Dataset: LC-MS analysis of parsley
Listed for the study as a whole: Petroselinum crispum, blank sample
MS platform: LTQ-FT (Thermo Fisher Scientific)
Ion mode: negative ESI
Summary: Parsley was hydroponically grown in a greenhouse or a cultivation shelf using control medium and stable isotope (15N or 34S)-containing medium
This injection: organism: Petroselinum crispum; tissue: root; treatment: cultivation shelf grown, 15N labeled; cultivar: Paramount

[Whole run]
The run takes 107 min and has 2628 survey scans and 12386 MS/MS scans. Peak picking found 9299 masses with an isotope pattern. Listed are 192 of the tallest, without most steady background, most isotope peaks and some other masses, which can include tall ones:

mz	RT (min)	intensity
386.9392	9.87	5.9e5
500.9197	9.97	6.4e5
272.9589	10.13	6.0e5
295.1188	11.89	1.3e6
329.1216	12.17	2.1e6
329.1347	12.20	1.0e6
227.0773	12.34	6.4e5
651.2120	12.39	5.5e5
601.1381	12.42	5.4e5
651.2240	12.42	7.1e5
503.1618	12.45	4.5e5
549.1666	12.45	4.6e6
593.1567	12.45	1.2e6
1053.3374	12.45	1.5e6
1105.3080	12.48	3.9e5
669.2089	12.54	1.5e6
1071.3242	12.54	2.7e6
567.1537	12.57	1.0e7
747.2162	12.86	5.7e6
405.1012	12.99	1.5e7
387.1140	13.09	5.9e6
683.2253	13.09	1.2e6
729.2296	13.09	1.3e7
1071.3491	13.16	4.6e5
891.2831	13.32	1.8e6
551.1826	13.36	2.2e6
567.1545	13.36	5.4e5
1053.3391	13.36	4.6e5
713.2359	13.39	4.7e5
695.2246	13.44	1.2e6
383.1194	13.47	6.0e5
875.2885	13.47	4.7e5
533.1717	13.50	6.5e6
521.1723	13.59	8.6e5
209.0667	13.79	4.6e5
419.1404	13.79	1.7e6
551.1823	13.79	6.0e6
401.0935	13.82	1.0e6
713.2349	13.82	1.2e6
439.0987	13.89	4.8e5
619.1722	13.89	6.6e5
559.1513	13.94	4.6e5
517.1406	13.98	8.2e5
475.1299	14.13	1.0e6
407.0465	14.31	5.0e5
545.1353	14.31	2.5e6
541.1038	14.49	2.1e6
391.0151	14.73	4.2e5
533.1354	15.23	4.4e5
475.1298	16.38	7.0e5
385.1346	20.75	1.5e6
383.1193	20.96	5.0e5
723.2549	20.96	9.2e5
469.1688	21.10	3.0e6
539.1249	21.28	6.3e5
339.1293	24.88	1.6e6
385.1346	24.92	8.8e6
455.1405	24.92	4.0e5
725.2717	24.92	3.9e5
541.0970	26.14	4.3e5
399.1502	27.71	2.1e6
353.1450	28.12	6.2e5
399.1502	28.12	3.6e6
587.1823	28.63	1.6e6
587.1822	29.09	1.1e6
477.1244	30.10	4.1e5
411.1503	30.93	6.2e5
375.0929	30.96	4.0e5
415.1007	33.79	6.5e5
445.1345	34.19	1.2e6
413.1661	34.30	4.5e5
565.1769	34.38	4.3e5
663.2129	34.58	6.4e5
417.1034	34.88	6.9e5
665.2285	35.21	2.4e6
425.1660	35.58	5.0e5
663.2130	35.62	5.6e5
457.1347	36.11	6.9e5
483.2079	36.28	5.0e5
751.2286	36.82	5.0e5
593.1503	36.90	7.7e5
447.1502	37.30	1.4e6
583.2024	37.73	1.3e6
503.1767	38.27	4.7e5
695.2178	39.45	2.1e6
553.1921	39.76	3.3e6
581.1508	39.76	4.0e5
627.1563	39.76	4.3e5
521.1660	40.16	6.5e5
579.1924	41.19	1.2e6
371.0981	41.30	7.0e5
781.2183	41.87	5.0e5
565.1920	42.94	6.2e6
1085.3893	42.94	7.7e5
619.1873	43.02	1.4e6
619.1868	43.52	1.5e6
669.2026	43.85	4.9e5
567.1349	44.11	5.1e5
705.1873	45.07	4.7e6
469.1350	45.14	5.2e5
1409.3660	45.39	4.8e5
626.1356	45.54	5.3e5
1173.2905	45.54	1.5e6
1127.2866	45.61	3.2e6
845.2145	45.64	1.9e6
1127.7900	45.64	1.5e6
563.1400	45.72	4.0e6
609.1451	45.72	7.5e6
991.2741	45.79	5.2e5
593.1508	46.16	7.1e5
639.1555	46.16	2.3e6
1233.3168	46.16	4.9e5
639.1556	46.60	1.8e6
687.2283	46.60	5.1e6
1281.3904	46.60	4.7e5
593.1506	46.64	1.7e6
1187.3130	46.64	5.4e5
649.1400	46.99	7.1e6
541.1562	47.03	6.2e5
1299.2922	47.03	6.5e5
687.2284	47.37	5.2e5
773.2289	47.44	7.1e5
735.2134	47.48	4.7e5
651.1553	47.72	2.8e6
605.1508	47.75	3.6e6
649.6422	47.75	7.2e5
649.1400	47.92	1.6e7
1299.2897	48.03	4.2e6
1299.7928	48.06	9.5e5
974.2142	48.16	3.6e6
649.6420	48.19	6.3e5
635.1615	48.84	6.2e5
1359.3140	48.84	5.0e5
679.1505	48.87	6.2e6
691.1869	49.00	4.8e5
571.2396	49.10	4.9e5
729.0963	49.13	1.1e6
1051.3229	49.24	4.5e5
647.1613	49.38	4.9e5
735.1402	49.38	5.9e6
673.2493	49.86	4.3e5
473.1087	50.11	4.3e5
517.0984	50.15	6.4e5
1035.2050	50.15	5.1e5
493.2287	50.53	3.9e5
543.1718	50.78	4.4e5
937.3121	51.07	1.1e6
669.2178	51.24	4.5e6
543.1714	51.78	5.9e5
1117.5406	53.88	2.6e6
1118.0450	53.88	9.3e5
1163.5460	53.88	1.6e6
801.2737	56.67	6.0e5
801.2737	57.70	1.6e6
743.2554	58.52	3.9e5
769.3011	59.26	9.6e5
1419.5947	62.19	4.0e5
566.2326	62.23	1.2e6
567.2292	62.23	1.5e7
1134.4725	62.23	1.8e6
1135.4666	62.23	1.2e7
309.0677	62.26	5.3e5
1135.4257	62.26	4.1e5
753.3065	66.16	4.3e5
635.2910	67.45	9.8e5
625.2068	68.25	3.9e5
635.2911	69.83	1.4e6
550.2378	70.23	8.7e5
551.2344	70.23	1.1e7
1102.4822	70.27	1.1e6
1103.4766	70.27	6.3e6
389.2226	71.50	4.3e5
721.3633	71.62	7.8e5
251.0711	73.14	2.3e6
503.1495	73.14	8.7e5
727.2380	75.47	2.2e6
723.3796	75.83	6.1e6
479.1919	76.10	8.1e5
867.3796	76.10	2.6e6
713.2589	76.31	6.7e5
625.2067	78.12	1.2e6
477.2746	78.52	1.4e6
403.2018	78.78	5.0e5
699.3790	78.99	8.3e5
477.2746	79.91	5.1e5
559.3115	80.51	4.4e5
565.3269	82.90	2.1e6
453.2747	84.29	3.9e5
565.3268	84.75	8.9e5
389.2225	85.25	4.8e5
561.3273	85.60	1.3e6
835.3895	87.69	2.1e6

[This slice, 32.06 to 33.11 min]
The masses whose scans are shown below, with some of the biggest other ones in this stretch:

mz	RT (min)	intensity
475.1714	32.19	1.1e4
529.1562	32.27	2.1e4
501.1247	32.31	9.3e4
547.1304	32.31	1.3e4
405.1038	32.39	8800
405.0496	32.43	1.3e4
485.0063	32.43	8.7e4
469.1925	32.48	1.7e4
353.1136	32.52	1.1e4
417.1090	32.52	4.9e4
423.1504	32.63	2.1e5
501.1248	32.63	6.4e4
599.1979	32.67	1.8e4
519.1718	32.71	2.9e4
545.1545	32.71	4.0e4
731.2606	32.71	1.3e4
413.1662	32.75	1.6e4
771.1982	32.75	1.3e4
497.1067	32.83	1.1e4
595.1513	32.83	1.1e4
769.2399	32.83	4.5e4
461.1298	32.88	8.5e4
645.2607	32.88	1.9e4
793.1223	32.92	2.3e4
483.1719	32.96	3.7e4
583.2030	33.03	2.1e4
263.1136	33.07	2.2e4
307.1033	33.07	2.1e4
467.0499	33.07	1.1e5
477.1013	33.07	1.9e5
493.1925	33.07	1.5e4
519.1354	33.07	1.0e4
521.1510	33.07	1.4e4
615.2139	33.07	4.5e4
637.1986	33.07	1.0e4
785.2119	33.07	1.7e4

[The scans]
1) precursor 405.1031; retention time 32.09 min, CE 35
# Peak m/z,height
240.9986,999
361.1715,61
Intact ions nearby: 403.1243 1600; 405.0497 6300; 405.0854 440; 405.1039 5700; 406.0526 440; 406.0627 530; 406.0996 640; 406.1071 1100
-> Ion formula probably C16H21O12-. Another ion of the same compound would help confirm this. (p = 0.76) The spectrum may be mixed.
Fragment ions: 240.9986 C9H5O8-

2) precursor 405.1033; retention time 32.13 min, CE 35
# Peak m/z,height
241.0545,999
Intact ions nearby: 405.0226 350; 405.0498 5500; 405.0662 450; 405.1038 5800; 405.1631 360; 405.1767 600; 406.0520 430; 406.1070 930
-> Ion formula probably C16H21O12-. Another ion of the same compound would help confirm this. The spectrum may be mixed.

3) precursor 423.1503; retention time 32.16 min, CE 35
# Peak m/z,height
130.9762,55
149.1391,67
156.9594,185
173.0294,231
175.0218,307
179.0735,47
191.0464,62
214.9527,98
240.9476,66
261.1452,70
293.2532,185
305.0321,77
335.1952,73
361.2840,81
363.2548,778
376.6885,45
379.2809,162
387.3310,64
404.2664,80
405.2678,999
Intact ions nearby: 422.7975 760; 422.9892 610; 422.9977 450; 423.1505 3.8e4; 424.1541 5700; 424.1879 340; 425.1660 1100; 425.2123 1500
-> Ion formula probably C17H27O12-. Some main peaks are unassigned, so the spectrum may be mixed.

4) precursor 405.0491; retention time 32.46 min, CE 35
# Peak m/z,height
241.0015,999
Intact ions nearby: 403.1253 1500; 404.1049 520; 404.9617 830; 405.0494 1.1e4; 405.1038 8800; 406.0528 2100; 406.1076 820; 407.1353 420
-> Ion formula probably C15H17O11S-. (p = 0.64).
Fragment ions: 241.0015 C6H9O8S-
Structure candidates for C15H18O11S [M-H]-, most likely first: 1-O-p-Coumaroyl-(b-glucose 6-O-sulfate), O=C(C=Cc1ccc(O)cc1)OC1OC(COS(=O)(=O)O)C(O)C(O)C1O (0.18); O=C(C=Cc1ccc(O)cc1)OC1OC(CO)C(O)C(O)C1OS(=O)(=O)O (0.07); none of these (0.75)

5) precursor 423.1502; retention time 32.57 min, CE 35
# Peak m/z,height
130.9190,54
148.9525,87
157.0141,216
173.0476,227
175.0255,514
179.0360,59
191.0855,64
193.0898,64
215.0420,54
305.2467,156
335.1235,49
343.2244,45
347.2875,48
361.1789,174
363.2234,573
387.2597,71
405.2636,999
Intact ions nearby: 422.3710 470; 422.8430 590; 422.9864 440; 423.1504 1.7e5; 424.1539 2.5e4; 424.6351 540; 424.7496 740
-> Ion formula probably C17H27O12-. Some main peaks are unassigned, so the spectrum may be mixed.

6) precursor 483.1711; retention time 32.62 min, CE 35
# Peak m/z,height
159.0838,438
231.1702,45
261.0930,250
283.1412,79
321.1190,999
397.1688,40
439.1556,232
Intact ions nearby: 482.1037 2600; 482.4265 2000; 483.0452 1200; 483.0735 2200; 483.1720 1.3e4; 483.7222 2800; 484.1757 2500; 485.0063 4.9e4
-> Ion formula probably C19H31O14-. (p = 0.66).
Fragment ions: 321.1190 C13H21O9-; 261.0930 C18H13O2-

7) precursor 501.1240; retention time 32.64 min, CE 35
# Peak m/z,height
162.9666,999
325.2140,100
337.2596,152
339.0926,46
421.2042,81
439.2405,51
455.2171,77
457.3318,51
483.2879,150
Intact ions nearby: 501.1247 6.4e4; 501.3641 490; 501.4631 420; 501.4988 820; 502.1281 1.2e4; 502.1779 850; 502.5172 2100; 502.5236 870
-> Ranked ion formulas (unconfirmed): C15H26N4O13P- 0.38.

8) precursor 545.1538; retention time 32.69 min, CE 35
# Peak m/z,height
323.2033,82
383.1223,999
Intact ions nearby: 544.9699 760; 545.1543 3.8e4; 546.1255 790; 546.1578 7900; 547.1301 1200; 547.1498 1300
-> Ranked ion formulas (unconfirmed): C22H30N2O12P- 0.19.

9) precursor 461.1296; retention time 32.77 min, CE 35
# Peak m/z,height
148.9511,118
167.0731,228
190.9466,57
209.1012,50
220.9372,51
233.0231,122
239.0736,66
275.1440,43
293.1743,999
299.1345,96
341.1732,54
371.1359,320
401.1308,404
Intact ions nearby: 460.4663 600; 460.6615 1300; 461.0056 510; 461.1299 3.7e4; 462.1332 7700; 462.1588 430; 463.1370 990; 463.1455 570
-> Ion formula probably C19H25O13-.

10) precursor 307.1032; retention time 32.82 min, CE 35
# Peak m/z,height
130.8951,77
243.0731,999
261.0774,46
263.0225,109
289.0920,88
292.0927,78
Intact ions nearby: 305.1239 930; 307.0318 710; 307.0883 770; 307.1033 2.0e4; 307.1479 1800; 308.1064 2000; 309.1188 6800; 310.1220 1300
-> Ranked ion formulas (unconfirmed): C12H19O9- 0.93. If right, neutral C12H20O9, [M-H]-. Assuming C12H19O9-: assigned product ions: 289.0920 C12H17O8-, 243.0731 C7H15O9-.

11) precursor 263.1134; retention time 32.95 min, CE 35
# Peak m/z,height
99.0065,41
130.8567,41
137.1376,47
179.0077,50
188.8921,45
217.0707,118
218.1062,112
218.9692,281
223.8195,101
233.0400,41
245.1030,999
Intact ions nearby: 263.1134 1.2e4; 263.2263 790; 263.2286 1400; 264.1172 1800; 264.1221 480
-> Ion formula probably C11H19O7-. (p = 0.65).
Fragment ions: 245.1030 C11H17O6- (loss of H2O)

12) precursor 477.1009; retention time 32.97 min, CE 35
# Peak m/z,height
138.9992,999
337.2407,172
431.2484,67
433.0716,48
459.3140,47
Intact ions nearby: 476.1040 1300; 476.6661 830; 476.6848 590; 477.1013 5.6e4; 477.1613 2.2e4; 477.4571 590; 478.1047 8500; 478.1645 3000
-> Ranked ion formulas (unconfirmed): C17H21N2O14- 0.17.

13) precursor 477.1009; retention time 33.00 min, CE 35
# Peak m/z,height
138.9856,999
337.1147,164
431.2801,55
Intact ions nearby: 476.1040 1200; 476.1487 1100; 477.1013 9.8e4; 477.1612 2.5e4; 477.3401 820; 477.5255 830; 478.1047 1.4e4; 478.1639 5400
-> Ranked ion formulas (unconfirmed): C18H25N2O9S2- 0.27.

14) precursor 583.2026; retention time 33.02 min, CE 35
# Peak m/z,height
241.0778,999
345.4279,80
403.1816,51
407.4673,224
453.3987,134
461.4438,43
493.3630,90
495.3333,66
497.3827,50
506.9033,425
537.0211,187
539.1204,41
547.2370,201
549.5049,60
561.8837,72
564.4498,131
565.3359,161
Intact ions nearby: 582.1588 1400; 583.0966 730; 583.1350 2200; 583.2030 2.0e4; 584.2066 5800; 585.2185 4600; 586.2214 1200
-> Ion formula probably C27H35O14-. Some main peaks are unassigned, so the spectrum may be mixed.

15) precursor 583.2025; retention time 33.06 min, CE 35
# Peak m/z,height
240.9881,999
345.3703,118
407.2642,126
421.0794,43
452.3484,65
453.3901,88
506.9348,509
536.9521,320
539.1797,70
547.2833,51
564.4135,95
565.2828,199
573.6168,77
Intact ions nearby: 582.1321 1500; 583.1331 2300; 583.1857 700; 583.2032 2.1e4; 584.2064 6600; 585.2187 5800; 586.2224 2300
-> Ion formula probably C27H35O14-. This scan alone may not settle the call. Some main peaks are unassigned, so the spectrum may be mixed.

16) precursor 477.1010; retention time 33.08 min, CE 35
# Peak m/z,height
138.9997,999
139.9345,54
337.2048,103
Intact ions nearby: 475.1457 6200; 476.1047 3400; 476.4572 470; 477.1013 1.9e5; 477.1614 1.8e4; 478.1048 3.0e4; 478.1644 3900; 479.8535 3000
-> Ranked ion formulas (unconfirmed): C16H22N4O11P- 0.15.

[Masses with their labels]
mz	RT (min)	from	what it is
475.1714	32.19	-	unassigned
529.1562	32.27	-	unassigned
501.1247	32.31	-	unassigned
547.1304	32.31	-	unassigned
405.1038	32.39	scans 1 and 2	tentatively C16H21O12- (the spectrum may be mixed)
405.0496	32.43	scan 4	tentatively C15H17O11S-
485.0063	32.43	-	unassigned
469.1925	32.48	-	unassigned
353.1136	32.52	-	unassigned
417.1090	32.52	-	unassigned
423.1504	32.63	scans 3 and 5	tentatively C17H27O12- (the spectrum may be mixed)
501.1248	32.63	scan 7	unassigned
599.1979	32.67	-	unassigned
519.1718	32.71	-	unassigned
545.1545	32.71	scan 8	unassigned
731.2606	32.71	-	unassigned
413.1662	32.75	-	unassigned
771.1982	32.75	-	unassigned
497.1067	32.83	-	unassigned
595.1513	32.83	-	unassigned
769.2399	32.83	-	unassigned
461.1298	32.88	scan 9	tentatively C19H25O13-
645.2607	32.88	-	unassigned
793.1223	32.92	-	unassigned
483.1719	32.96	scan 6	tentatively C19H31O14-
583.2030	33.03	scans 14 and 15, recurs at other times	tentatively C27H35O14- (the spectrum may be mixed) (perhaps background, or a peak's tail)
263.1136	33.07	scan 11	tentatively C11H19O7-
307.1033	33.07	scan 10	unassigned
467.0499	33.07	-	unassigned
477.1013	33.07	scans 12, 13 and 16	unassigned
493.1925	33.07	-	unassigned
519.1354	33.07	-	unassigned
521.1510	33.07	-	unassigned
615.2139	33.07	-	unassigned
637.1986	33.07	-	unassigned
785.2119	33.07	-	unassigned